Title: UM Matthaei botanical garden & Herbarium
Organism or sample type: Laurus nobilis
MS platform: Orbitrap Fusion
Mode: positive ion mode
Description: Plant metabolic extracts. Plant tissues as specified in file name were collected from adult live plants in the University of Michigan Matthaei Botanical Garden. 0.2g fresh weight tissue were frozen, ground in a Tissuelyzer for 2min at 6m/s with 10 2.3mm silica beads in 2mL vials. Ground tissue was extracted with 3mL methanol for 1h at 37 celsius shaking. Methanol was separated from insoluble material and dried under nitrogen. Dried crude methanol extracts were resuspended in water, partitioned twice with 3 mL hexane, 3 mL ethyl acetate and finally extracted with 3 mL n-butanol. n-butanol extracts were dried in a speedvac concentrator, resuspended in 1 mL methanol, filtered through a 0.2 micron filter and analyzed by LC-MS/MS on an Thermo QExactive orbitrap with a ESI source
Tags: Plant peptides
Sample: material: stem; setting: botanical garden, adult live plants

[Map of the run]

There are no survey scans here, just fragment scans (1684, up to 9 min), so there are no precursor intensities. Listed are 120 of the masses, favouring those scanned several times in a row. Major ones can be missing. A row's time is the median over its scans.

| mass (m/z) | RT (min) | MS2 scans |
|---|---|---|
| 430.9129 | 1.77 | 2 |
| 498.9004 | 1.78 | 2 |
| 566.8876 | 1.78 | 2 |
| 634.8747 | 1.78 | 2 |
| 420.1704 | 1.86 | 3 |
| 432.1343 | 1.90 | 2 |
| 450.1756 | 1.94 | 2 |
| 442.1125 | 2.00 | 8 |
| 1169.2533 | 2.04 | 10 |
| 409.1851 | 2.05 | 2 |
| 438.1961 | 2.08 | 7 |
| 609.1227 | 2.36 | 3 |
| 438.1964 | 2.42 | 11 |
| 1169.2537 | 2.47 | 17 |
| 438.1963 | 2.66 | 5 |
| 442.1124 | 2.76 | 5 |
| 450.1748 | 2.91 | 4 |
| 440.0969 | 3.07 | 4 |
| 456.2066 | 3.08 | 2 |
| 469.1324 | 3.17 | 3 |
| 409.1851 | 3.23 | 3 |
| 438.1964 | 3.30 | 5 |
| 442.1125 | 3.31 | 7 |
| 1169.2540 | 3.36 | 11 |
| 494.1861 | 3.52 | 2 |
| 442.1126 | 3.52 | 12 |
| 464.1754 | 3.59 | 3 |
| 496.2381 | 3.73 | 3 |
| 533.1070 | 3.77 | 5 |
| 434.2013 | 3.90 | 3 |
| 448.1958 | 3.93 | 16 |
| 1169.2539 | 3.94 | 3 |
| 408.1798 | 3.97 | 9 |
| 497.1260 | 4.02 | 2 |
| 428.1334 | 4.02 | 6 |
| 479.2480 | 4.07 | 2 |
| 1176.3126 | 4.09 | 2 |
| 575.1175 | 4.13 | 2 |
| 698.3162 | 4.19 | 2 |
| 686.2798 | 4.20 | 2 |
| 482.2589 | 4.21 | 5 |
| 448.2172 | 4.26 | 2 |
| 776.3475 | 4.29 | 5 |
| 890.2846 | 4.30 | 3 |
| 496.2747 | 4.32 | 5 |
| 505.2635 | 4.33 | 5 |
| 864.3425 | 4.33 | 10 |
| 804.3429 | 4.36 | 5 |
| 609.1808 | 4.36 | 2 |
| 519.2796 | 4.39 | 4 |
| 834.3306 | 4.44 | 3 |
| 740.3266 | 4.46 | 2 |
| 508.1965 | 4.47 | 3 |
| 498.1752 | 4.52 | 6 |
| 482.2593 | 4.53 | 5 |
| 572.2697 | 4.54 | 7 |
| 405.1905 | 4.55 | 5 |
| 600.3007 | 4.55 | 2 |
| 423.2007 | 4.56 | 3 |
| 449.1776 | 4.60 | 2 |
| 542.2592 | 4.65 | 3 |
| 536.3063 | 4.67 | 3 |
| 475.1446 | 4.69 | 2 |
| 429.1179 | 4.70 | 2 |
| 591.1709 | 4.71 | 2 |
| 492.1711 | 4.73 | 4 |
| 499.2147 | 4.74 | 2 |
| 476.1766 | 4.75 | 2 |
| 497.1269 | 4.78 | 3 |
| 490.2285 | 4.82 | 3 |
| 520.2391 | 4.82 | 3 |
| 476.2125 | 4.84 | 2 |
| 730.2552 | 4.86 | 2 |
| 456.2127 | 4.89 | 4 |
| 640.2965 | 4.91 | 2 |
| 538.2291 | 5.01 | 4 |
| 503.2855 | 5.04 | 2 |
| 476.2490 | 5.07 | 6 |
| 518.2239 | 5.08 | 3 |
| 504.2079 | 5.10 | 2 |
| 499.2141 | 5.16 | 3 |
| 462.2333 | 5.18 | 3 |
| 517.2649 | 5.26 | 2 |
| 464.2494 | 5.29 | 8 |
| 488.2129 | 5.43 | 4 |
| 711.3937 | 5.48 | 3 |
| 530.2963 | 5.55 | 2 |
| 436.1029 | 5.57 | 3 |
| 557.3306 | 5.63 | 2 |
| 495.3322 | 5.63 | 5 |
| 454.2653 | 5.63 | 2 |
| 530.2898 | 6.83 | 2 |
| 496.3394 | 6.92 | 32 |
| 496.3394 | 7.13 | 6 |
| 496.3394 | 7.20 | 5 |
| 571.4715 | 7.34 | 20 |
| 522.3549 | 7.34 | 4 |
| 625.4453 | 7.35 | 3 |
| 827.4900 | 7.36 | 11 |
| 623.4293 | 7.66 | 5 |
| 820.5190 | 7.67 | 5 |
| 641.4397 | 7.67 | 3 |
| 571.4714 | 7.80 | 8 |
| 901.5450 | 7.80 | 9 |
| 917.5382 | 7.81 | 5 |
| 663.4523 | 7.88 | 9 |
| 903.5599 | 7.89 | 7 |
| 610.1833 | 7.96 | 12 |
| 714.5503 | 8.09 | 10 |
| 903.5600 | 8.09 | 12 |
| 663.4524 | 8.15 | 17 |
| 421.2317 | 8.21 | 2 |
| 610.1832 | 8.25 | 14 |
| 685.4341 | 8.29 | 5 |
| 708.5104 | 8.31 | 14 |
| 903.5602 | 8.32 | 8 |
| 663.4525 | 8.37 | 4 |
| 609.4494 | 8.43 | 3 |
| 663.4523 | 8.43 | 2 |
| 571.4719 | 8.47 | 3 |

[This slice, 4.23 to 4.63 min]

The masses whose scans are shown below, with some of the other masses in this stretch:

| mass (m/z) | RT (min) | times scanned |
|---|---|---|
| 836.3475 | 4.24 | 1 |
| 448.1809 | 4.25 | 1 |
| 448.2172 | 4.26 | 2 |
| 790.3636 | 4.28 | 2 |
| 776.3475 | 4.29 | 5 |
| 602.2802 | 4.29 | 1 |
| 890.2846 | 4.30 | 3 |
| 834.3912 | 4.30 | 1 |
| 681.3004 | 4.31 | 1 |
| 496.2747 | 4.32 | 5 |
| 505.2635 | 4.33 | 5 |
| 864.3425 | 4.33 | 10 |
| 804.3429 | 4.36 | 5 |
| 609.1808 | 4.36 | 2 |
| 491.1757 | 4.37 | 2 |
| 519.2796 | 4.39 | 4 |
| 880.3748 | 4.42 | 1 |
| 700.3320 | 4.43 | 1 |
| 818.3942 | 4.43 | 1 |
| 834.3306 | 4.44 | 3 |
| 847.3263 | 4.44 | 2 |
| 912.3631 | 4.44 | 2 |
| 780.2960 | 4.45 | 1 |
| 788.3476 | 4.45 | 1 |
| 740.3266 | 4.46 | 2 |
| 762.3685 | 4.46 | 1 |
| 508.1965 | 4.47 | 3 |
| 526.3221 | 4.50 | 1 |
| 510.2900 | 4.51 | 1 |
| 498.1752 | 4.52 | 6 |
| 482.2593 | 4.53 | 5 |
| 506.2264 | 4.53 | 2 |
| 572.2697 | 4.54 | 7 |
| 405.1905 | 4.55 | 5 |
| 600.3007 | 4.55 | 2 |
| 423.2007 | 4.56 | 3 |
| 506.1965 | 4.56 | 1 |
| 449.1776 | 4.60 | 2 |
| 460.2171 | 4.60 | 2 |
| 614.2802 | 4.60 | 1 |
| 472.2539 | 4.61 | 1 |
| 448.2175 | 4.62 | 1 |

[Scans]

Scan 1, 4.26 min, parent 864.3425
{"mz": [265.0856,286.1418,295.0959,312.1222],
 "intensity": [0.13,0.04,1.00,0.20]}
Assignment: Tentative composition C38H58NO21+. Another ion of the same compound would help confirm this.
Annotated peaks: m/z 265.0856 C17H13O3+; m/z 295.0959 C18H15O4+; m/z 312.1222 C18H18NO4+

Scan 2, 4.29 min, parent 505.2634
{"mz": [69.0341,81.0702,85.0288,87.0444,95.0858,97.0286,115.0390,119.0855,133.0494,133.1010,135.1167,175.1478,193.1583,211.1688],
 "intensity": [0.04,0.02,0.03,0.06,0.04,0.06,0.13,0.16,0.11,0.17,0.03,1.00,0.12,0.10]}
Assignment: The ion is C24H41O11+.
Annotated peaks: m/z 87.0444 C4H7O2+; m/z 97.0286 C5H5O2+; m/z 115.0390 C5H7O3+; m/z 119.0855 C9H11+; m/z 133.0494 C5H9O4+; m/z 133.1010 C10H13+; m/z 175.1478 C13H19+; m/z 193.1583 C13H21O+; m/z 211.1688 C13H23O2+

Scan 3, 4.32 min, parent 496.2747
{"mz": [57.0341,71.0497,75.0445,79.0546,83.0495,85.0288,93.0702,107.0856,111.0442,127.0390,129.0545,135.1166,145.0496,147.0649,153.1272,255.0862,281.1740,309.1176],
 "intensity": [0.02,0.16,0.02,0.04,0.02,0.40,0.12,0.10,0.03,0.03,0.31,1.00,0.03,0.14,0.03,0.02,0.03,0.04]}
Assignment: Ion C22H42NO11+, likely [M+NH4]+ of C22H38O11; structure open.
Annotated peaks: m/z 71.0497 C4H7O+; m/z 79.0546 C6H7+; m/z 85.0288 C4H5O2+; m/z 93.0702 C7H9+; m/z 107.0856 C8H11+; m/z 129.0545 C6H9O3+; m/z 135.1166 C10H15+; m/z 147.0649 C6H11O4+; m/z 309.1176 C12H21O9+

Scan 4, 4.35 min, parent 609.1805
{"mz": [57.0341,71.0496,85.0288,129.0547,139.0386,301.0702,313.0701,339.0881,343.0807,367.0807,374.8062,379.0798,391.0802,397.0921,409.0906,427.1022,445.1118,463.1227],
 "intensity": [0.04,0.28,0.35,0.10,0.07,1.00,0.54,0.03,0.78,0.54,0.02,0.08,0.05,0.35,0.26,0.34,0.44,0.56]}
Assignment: Tentatively COc1cc(-c2cc(=O)c3c(O)c(C4OC(CO)C(O)C(O)C4OC4OC(C)C(O)C(O)C4O)c(O)cc3o2)ccc1O or a related isomer (C28H32O15, [M+H]+). Class: Flavonoids.
Annotated peaks: m/z 71.0496 C4H7O+; m/z 85.0288 C4H5O2+; m/z 129.0547 C6H9O3+; m/z 139.0386 C7H7O3+; m/z 301.0702 C16H13O6+; m/z 313.0701 C17H13O6+; m/z 343.0807 C18H15O7+; m/z 367.0807 C20H15O7+; m/z 397.0921 C21H17O8+; m/z 427.1022 C22H19O9+; m/z 445.1118 C22H21O10+; m/z 463.1227 C22H23O11+
Ranked candidates for C28H32O15 [M+H]+: COc1cc(-c2cc(=O)c3c(O)c(C4OC(CO)C(O)C(O)C4OC4OC(C)C(O)C(O)C4O)c(O)cc3o2)ccc1O, p=8%; COc1ccc(-c2cc(=O)c3c(O)c(C4OC(CO)C(O)C(O)C4OC4OC(C)C(O)C(O)C4O)c(O)cc3o2)cc1O (in silico), p=5%; COc1cc2oc(-c3ccc(O)c(O)c3)cc(=O)c2c(O)c1C1OC(CO)C(O)C(O)C1OC1OC(C)C(O)C(O)C1O, p=3%; other, p=84%

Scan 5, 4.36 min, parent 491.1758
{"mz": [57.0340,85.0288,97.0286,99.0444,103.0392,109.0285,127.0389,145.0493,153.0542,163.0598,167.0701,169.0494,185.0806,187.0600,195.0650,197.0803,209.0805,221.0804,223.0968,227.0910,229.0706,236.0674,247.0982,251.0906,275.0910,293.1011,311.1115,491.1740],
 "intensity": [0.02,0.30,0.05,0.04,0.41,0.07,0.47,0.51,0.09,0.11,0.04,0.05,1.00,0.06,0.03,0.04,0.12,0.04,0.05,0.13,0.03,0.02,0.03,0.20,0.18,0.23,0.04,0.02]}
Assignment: Ion C21H31O13+, likely [M+H]+ of C21H30O13; structure open. Class: Saccharolipids.
Annotated peaks: m/z 85.0288 C4H5O2+; m/z 97.0286 C5H5O2+; m/z 103.0392 C4H7O3+; m/z 109.0285 C6H5O2+; m/z 127.0389 C6H7O3+; m/z 145.0493 C6H9O4+; m/z 153.0542 C8H9O3+; m/z 163.0598 C6H11O5+; m/z 169.0494 C8H9O4+; m/z 185.0806 C9H13O4+; m/z 187.0600 C8H11O5+; m/z 209.0805 C11H13O4+; m/z 221.0804 C12H13O4+; m/z 223.0968 C12H15O4+; m/z 227.0910 C11H15O5+; m/z 251.0906 C13H15O5+; m/z 293.1011 C15H17O6+; m/z 311.1115 C15H19O7+; m/z 491.1740 precursor
Ranked candidates for C21H30O13 [M+H]+: COc1cc(OC2OC(COC(=O)CC(C)(O)CC(=O)O)C(O)C(O)C2O)cc(OC)c1OC (in silico), p=21%; other, p=79%

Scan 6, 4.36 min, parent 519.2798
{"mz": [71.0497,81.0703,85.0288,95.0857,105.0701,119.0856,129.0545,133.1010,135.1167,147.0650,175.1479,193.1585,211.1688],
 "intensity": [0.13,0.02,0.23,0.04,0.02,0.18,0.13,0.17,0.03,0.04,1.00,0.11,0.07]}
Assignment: The ion is C25H43O11+.
Annotated peaks: m/z 71.0497 C4H7O+; m/z 85.0288 C4H5O2+; m/z 119.0856 C9H11+; m/z 129.0545 C6H9O3+; m/z 133.1010 C10H13+; m/z 147.0650 C6H11O4+; m/z 175.1479 C13H19+; m/z 193.1585 C13H21O+; m/z 211.1688 C13H23O2+

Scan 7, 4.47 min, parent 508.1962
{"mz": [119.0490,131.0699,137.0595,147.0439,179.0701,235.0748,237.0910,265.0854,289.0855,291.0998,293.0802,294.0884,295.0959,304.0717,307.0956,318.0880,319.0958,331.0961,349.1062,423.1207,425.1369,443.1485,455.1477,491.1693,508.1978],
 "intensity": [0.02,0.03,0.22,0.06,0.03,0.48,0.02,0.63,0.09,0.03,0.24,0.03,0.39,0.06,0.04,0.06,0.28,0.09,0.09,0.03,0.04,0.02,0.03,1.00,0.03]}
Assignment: Tentative composition C28H30NO8+.
Annotated peaks: m/z 137.0595 C8H9O2+; m/z 147.0439 C9H7O2+; m/z 235.0748 C16H11O2+; m/z 265.0854 C17H13O3+; m/z 289.0855 C19H13O3+; m/z 293.0802 C18H13O4+; m/z 295.0959 C18H15O4+; m/z 319.0958 C20H15O4+; m/z 331.0961 C21H15O4+; m/z 349.1062 C21H17O5+; m/z 491.1693 C28H27O8+ (loss of NH3); m/z 508.1978 precursor

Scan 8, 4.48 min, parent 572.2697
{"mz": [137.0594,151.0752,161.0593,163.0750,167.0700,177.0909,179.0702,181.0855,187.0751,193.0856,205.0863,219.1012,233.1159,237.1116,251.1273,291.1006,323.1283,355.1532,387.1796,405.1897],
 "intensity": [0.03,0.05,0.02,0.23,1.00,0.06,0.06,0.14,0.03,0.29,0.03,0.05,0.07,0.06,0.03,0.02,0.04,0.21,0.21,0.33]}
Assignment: Tentatively Ssioriside, COc1cc(CC(CO)C(COC2OCC(O)C(O)C2O)Cc2cc(OC)c(O)c(OC)c2)cc(OC)c1O or a related isomer (C27H38O12, [M+NH4]+). Class: Lignan glycosides.
Annotated peaks: m/z 151.0752 C9H11O2+; m/z 163.0750 C10H11O2+; m/z 167.0700 C9H11O3+; m/z 177.0909 C11H13O2+; m/z 179.0702 C10H11O3+; m/z 181.0855 C10H13O3+; m/z 193.0856 C11H13O3+; m/z 219.1012 C13H15O3+; m/z 233.1159 C14H17O3+; m/z 237.1116 C13H17O4+; m/z 405.1897 C22H29O7+

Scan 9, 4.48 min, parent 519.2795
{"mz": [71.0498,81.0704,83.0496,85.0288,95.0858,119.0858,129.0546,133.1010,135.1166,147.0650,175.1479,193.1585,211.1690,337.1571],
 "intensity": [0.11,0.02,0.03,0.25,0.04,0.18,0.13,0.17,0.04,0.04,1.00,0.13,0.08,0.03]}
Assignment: Ion C25H43O11+, likely [M+H]+ of C25H42O11; structure open.
Annotated peaks: m/z 71.0498 C4H7O+; m/z 85.0288 C4H5O2+; m/z 95.0858 C7H11+; m/z 119.0858 C9H11+; m/z 129.0546 C6H9O3+; m/z 133.1010 C10H13+; m/z 147.0650 C6H11O4+; m/z 175.1479 C13H19+; m/z 193.1585 C13H21O+; m/z 211.1690 C13H23O2+

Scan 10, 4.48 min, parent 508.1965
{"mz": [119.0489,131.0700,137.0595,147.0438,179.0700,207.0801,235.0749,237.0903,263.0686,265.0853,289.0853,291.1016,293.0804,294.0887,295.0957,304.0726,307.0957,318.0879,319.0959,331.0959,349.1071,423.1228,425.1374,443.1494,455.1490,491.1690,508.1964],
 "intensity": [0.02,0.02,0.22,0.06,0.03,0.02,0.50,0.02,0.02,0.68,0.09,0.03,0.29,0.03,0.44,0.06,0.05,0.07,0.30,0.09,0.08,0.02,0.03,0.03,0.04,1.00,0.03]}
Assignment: Tentative composition C28H30NO8+.
Annotated peaks: m/z 137.0595 C8H9O2+; m/z 147.0438 C9H7O2+; m/z 235.0749 C16H11O2+; m/z 265.0853 C17H13O3+; m/z 289.0853 C19H13O3+; m/z 293.0804 C18H13O4+; m/z 295.0957 C18H15O4+; m/z 307.0957 C19H15O4+; m/z 319.0959 C20H15O4+; m/z 331.0959 C21H15O4+; m/z 349.1071 C21H17O5+; m/z 455.1490 C28H23O6+ (loss of 2 H2O + NH3); m/z 491.1690 C28H27O8+ (loss of NH3); m/z 508.1964 precursor

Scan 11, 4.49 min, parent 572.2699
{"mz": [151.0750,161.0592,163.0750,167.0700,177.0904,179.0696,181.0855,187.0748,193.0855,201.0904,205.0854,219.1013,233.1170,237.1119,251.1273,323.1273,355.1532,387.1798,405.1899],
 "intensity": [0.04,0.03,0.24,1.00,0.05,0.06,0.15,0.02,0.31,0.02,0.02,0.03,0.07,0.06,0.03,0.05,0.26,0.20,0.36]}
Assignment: Tentatively Ssioriside, COc1cc(CC(CO)C(COC2OCC(O)C(O)C2O)Cc2cc(OC)c(O)c(OC)c2)cc(OC)c1O or a related isomer (C27H38O12, [M+NH4]+). Class: Lignan glycosides.
Annotated peaks: m/z 163.0750 C10H11O2+; m/z 167.0700 C9H11O3+; m/z 177.0904 C11H13O2+; m/z 179.0696 C10H11O3+; m/z 181.0855 C10H13O3+; m/z 193.0855 C11H13O3+; m/z 233.1170 C14H17O3+; m/z 237.1119 C13H17O4+; m/z 405.1899 C22H29O7+

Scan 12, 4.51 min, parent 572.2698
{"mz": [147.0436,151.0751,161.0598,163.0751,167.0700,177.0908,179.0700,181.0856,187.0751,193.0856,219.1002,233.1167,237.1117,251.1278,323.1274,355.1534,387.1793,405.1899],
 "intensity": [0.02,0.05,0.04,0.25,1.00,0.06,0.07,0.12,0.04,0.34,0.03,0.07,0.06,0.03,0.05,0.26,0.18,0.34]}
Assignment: Tentatively Ssioriside, COc1cc(CC(CO)C(COC2OCC(O)C(O)C2O)Cc2cc(OC)c(O)c(OC)c2)cc(OC)c1O or a related isomer (C27H38O12, [M+NH4]+). Class: Lignan glycosides.
Annotated peaks: m/z 151.0751 C9H11O2+; m/z 161.0598 C10H9O2+; m/z 163.0751 C10H11O2+; m/z 167.0700 C9H11O3+; m/z 177.0908 C11H13O2+; m/z 179.0700 C10H11O3+; m/z 181.0856 C10H13O3+; m/z 193.0856 C11H13O3+; m/z 233.1167 C14H17O3+; m/z 237.1117 C13H17O4+; m/z 405.1899 C22H29O7+

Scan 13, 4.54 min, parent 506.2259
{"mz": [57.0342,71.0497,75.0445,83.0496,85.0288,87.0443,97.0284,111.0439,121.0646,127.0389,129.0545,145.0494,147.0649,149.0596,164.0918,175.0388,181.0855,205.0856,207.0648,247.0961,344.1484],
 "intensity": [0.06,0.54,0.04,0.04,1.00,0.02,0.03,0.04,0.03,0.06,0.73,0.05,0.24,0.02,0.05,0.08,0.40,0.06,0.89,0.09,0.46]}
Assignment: The ion is C22H36NO12+. Class: Organooxygen compounds.
Annotated peaks: m/z 57.0342 C3H5O+; m/z 71.0497 C4H7O+; m/z 83.0496 C5H7O+; m/z 85.0288 C4H5O2+; m/z 127.0389 C6H7O3+; m/z 129.0545 C6H9O3+; m/z 145.0494 C6H9O4+; m/z 147.0649 C6H11O4+; m/z 164.0918 C6H14NO4+; m/z 175.0388 C10H7O3+; m/z 181.0855 C10H13O3+; m/z 205.0856 C12H13O3+; m/z 207.0648 C11H11O4+; m/z 247.0961 C14H15O4+; m/z 344.1484 C19H22NO5+

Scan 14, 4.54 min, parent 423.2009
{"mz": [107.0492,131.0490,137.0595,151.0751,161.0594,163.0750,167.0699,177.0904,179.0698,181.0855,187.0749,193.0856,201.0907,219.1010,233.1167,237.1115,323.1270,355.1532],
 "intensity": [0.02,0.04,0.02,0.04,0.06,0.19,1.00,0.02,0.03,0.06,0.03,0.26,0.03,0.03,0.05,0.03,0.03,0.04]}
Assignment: Tentatively 5,5'-Dimethoxysecoisolariciresinol, COc1cc(CC(CO)C(CO)Cc2cc(OC)c(O)c(OC)c2)cc(OC)c1O (C22H30O8, [M+H]+). Class: Dibenzylbutane lignans.
Annotated peaks: m/z 161.0594 C10H9O2+; m/z 163.0750 C10H11O2+; m/z 167.0699 C9H11O3+; m/z 181.0855 C10H13O3+; m/z 193.0856 C11H13O3+; m/z 233.1167 C14H17O3+
Ranked candidates for C22H30O8 [M+H]+: 5,5'-Dimethoxysecoisolariciresinol, COc1cc(CC(CO)C(CO)Cc2cc(OC)c(O)c(OC)c2)cc(OC)c1O, p=56%; COc1cc(CC(O)C(O)CC(O)CCc2cc(OC)c(O)c(OC)c2)ccc1O, p=4%; other, p=40%

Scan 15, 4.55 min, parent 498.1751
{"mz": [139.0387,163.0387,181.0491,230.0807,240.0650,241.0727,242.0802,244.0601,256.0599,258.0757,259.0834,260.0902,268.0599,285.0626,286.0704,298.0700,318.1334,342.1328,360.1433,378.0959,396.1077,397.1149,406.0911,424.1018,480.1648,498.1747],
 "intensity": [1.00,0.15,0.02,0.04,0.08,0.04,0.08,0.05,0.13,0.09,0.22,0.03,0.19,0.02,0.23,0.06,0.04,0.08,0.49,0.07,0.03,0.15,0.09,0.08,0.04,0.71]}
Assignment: Ion C26H28NO9+, likely [M+H]+ of C26H27NO9; structure open.
Annotated peaks: m/z 139.0387 C7H7O3+; m/z 163.0387 C9H7O3+; m/z 230.0807 C13H12NO3+; m/z 240.0650 C14H10NO3+; m/z 242.0802 C14H12NO3+; m/z 244.0601 C13H10NO4+; m/z 256.0599 C14H10NO4+; m/z 258.0757 C14H12NO4+; m/z 259.0834 C14H13NO4+•; m/z 268.0599 C15H10NO4+; m/z 286.0704 C15H12NO5+; m/z 298.0700 C16H12NO5+; m/z 318.1334 C17H20NO5+; m/z 342.1328 C19H20NO5+; m/z 360.1433 C19H22NO6+; m/z 378.0959 C21H16NO6+; m/z 397.1149 C21H19NO7+•; m/z 424.1018 C22H18NO8+ (loss of C4H10O); m/z 498.1747 precursor

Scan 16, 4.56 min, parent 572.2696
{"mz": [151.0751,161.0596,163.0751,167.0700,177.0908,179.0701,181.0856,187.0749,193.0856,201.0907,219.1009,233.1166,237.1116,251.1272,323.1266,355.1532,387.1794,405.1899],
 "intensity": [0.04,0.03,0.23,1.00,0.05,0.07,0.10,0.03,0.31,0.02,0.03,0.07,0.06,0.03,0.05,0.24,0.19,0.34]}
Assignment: Tentatively Ssioriside, COc1cc(CC(CO)C(COC2OCC(O)C(O)C2O)Cc2cc(OC)c(O)c(OC)c2)cc(OC)c1O or a related isomer (C27H38O12, [M+NH4]+). Class: Lignan glycosides.
Annotated peaks: m/z 163.0751 C10H11O2+; m/z 167.0700 C9H11O3+; m/z 177.0908 C11H13O2+; m/z 179.0701 C10H11O3+; m/z 181.0856 C10H13O3+; m/z 193.0856 C11H13O3+; m/z 233.1166 C14H17O3+; m/z 237.1116 C13H17O4+; m/z 405.1899 C22H29O7+

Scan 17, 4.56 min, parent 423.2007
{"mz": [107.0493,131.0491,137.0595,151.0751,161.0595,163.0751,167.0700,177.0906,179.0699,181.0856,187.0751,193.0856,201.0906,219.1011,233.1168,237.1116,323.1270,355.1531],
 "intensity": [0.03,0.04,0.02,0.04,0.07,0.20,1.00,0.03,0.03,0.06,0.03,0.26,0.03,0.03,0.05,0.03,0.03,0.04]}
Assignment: Tentatively 5,5'-Dimethoxysecoisolariciresinol, COc1cc(CC(CO)C(CO)Cc2cc(OC)c(O)c(OC)c2)cc(OC)c1O (C22H30O8, [M+H]+). Class: Dibenzylbutane lignans.
Annotated peaks: m/z 161.0595 C10H9O2+; m/z 163.0751 C10H11O2+; m/z 167.0700 C9H11O3+; m/z 181.0856 C10H13O3+; m/z 193.0856 C11H13O3+; m/z 233.1168 C14H17O3+; m/z 355.1531 C21H23O5+
Ranked candidates for C22H30O8 [M+H]+: 5,5'-Dimethoxysecoisolariciresinol, COc1cc(CC(CO)C(CO)Cc2cc(OC)c(O)c(OC)c2)cc(OC)c1O, p=56%; COc1cc(CC(O)C(O)CC(O)CCc2cc(OC)c(O)c(OC)c2)ccc1O, p=4%; other, p=40%

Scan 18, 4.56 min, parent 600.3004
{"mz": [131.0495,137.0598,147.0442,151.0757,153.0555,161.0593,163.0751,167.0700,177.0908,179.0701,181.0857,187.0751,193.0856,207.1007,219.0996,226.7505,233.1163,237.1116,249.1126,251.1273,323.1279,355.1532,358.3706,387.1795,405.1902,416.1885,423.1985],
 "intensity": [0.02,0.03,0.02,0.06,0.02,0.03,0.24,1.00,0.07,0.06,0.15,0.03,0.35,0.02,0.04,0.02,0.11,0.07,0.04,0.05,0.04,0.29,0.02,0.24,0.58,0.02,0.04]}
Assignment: Ion C29H46NO12+, likely [M+NH4]+ of C29H42O12; structure open.
Annotated peaks: m/z 151.0757 C9H11O2+; m/z 163.0751 C10H11O2+; m/z 167.0700 C9H11O3+; m/z 177.0908 C11H13O2+; m/z 179.0701 C10H11O3+; m/z 181.0857 C10H13O3+; m/z 193.0856 C11H13O3+; m/z 233.1163 C14H17O3+; m/z 237.1116 C13H17O4+; m/z 251.1273 C14H19O4+; m/z 405.1902 C22H29O7+; m/z 423.1985 C22H31O8+

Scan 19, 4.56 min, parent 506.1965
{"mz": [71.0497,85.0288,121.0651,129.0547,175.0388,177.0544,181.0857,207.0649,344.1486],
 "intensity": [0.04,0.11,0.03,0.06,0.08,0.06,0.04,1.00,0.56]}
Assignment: Low-mass fragments fit 85.0288 C4H5O2+. Ranked ion formulas (unconfirmed): C32H28NO5+ 0.23.

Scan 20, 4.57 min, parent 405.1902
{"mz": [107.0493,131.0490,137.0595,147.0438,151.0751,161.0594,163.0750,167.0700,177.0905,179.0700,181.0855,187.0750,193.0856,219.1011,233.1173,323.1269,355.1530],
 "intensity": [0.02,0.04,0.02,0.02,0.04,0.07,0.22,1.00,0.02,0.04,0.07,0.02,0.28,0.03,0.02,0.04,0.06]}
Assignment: Elutes with scan 14, and together they fit one molecule, C22H30O8, as [M+H]+ there and [M+H-H2O]+ here. That would make the ion C22H29O7+.
Annotated peaks: m/z 131.0490 C9H7O+; m/z 161.0594 C10H9O2+; m/z 163.0750 C10H11O2+; m/z 167.0700 C9H11O3+; m/z 181.0855 C10H13O3+; m/z 193.0856 C11H13O3+; m/z 323.1269 C20H19O4+; m/z 355.1530 C21H23O5+

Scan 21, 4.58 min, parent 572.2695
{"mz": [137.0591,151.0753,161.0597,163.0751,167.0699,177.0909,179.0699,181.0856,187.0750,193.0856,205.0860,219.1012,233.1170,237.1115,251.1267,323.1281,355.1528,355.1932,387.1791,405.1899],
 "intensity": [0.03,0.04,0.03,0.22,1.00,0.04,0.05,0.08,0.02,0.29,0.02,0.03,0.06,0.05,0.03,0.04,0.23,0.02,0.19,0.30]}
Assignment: Tentatively Ssioriside, COc1cc(CC(CO)C(COC2OCC(O)C(O)C2O)Cc2cc(OC)c(O)c(OC)c2)cc(OC)c1O or a related isomer (C27H38O12, [M+NH4]+). Class: Lignan glycosides.
Annotated peaks: m/z 151.0753 C9H11O2+; m/z 163.0751 C10H11O2+; m/z 167.0699 C9H11O3+; m/z 179.0699 C10H11O3+; m/z 181.0856 C10H13O3+; m/z 193.0856 C11H13O3+; m/z 233.1170 C14H17O3+; m/z 237.1115 C13H17O4+; m/z 405.1899 C22H29O7+

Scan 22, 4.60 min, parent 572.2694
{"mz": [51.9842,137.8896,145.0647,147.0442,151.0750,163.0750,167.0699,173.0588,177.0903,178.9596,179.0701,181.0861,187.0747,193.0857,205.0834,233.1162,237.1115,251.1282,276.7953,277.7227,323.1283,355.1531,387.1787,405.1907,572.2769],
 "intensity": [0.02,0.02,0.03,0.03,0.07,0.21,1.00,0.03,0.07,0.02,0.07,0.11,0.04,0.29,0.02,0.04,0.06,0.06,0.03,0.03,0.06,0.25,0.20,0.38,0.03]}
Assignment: Tentatively Ssioriside, COc1cc(CC(CO)C(COC2OCC(O)C(O)C2O)Cc2cc(OC)c(O)c(OC)c2)cc(OC)c1O or a related isomer (C27H38O12, [M+NH4]+). Class: Lignan glycosides.
Annotated peaks: m/z 151.0750 C9H11O2+; m/z 163.0750 C10H11O2+; m/z 167.0699 C9H11O3+; m/z 177.0903 C11H13O2+; m/z 179.0701 C10H11O3+; m/z 181.0861 C10H13O3+; m/z 193.0857 C11H13O3+; m/z 233.1162 C14H17O3+; m/z 237.1115 C13H17O4+; m/z 251.1282 C14H19O4+; m/z 405.1907 C22H29O7+; m/z 572.2769 precursor

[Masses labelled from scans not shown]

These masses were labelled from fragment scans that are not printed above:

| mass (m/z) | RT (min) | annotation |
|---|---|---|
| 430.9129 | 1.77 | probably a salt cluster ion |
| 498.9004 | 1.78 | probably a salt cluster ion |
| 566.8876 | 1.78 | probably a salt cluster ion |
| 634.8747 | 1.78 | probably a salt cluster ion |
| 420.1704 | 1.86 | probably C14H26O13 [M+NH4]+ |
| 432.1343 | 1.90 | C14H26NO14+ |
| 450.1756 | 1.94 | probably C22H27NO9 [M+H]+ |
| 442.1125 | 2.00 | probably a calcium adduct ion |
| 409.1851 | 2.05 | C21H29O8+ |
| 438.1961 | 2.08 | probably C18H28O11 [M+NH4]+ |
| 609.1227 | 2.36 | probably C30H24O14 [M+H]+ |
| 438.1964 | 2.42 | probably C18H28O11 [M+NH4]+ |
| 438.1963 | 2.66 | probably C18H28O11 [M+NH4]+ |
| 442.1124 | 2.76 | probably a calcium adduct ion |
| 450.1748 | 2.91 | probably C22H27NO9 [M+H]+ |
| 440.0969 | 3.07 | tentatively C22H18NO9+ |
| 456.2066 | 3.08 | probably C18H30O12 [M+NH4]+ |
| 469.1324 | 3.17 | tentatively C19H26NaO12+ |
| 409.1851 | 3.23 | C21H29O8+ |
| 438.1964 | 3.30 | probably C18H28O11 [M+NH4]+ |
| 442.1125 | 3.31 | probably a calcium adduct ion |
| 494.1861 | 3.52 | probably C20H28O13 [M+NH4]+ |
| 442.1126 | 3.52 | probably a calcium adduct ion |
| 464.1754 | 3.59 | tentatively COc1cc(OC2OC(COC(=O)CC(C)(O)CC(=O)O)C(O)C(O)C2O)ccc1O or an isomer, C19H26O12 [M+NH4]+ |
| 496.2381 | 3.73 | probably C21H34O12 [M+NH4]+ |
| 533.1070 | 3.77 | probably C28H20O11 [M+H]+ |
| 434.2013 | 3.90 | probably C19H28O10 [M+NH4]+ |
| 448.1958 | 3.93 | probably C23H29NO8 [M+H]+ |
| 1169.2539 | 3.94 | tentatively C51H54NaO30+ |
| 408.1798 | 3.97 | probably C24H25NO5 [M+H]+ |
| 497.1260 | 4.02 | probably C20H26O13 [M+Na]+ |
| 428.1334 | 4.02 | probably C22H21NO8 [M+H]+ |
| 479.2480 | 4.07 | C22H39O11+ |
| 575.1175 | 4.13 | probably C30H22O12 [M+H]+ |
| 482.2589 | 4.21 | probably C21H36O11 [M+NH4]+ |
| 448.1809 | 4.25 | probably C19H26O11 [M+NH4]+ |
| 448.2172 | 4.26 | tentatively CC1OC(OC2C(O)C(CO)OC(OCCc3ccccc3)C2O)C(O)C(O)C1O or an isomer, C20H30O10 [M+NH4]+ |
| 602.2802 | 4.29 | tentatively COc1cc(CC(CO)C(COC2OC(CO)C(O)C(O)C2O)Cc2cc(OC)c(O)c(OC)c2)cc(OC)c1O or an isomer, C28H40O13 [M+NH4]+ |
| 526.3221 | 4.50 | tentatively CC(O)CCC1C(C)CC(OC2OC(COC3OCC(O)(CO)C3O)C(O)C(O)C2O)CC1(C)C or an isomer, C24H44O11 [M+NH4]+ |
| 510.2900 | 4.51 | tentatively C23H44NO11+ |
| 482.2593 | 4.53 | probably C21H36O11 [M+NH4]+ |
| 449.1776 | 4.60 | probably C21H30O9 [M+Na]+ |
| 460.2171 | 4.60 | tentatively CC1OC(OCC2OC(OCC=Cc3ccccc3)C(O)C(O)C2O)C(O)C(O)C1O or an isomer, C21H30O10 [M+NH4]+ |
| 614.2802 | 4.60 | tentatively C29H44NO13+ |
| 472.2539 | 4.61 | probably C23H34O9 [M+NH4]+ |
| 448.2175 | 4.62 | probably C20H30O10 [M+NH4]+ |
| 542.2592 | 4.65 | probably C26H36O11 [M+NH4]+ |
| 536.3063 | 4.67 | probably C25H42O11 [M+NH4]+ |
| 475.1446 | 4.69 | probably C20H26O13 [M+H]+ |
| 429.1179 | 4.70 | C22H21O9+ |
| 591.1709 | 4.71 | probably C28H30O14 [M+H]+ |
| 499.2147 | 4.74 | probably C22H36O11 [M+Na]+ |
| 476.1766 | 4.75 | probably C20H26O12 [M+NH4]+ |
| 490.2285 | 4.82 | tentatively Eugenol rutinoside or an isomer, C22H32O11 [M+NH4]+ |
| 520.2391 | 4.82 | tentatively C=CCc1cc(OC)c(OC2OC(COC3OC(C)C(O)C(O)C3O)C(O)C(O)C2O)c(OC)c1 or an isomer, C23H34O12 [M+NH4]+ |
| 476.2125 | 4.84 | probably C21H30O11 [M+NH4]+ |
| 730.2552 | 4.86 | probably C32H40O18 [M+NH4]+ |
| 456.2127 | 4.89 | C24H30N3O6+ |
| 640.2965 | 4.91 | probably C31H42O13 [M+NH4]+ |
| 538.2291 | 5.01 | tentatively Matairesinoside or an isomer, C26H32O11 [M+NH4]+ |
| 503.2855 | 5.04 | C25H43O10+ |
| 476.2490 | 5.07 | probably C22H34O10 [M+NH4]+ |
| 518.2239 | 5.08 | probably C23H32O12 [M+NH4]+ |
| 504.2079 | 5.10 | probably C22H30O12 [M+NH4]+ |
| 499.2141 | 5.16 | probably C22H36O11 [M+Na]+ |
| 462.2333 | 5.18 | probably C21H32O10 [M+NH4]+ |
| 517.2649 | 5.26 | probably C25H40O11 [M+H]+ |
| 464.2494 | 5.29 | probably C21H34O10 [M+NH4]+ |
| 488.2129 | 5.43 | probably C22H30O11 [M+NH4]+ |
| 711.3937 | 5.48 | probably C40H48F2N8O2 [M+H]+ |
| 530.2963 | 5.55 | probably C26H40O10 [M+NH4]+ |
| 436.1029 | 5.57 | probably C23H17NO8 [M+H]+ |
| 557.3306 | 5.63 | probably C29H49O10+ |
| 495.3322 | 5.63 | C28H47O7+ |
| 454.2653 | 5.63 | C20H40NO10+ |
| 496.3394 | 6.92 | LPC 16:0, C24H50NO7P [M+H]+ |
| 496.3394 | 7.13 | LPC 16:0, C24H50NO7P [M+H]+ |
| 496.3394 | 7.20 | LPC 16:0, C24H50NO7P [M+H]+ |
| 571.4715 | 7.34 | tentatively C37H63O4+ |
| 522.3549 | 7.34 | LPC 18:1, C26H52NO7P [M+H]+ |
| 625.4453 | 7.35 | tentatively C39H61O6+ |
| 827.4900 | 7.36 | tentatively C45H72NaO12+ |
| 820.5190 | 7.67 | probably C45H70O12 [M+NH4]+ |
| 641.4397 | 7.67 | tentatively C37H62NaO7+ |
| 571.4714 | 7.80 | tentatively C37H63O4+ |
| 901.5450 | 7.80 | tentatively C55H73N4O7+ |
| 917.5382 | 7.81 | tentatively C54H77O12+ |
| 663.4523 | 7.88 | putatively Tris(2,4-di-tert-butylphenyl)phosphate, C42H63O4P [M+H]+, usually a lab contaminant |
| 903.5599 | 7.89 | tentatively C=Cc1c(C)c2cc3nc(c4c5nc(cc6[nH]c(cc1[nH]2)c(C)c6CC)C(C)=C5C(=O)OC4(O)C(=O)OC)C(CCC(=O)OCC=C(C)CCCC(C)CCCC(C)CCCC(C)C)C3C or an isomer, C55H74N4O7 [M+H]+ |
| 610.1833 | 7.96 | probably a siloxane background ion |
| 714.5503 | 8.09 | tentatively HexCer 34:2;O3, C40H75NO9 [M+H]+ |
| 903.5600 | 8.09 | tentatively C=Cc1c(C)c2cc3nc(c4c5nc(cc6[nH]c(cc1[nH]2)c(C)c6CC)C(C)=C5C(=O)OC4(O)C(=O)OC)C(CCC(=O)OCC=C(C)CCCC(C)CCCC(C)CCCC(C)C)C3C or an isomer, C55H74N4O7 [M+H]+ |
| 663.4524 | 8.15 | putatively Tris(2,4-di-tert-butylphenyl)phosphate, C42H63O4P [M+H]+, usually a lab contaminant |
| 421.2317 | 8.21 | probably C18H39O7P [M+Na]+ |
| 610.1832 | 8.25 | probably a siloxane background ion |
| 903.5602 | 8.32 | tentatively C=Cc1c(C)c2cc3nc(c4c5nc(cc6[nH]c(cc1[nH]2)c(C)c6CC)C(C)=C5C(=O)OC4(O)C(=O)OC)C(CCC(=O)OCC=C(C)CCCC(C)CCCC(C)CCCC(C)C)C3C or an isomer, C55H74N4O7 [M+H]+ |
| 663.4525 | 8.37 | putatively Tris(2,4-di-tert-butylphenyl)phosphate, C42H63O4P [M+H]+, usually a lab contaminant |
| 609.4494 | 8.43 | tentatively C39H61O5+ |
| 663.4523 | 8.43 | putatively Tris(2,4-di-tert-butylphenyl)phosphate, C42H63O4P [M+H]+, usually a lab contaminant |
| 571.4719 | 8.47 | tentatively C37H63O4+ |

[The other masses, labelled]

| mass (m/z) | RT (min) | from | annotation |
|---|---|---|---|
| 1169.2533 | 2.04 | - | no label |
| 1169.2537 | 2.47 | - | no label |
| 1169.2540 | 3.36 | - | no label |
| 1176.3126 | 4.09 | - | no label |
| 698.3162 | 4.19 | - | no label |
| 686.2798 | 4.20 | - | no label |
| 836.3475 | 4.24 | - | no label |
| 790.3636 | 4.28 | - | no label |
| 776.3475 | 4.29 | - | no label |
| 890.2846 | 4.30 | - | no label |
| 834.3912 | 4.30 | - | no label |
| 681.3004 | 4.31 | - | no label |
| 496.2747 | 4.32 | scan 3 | probably C22H38O11 [M+NH4]+ |
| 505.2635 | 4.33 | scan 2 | C24H41O11+ |
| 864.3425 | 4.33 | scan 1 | tentatively C38H58NO21+ |
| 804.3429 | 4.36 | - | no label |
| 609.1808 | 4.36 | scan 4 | tentatively COc1cc(-c2cc(=O)c3c(O)c(C4OC(CO)C(O)C(O)C4OC4OC(C)C(O)C(O)C4O)c(O)cc3o2)ccc1O or an isomer, C28H32O15 [M+H]+ |
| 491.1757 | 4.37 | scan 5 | probably C21H30O13 [M+H]+ |
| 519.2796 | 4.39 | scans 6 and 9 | probably C25H42O11 [M+H]+ |
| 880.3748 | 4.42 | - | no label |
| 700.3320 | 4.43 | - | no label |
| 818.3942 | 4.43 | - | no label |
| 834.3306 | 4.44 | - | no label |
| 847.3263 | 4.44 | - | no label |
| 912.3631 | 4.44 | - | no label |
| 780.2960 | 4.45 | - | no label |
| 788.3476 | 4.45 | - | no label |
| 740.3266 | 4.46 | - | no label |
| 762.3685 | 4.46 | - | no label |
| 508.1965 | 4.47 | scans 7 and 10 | tentatively C28H30NO8+ |
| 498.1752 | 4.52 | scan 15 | probably C26H27NO9 [M+H]+ |
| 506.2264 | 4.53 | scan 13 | C22H36NO12+ |
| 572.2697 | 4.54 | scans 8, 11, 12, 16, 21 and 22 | tentatively Ssioriside or an isomer, C27H38O12 [M+NH4]+ |
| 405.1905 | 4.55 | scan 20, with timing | probably [M+H-H2O]+ of the molecule that gives 423.2007 (tentatively 5,5'-Dimethoxysecoisolariciresinol) |
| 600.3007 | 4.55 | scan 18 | probably C29H42O12 [M+NH4]+ |
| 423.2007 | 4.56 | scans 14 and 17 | tentatively 5,5'-Dimethoxysecoisolariciresinol, C22H30O8 [M+H]+ |
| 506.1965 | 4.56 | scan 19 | no label |
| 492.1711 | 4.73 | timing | probably [M+NH4]+ of the molecule that gives 475.1446 (C20H26O13) |
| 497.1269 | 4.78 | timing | probably [M+Na]+ of the molecule that gives 475.1446 (C20H26O13) |
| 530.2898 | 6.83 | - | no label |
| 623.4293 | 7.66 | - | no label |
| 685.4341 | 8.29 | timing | probably [M+Na]+ of the molecule that gives 663.4525 (putatively Tris(2,4-di-tert-butylphenyl)phosphate), usually a lab contaminant |
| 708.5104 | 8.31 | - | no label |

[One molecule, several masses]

- At 4.56 min, 2 masses probably come from one molecule, tentatively 5,5'-Dimethoxysecoisolariciresinol (C22H30O8): 423.2007 [M+H]+ and 405.1905 [M+H-H2O]+.
- At 4.69 min, 3 masses probably come from one molecule, C20H26O13: 475.1446 [M+H]+, 497.1269 [M+Na]+ and 492.1711 [M+NH4]+.
- At 8.37 min, 2 masses probably come from one molecule, putatively Tris(2,4-di-tert-butylphenyl)phosphate (C42H63O4P), usually a lab contaminant: 663.4525 [M+H]+ and 685.4341 [M+Na]+.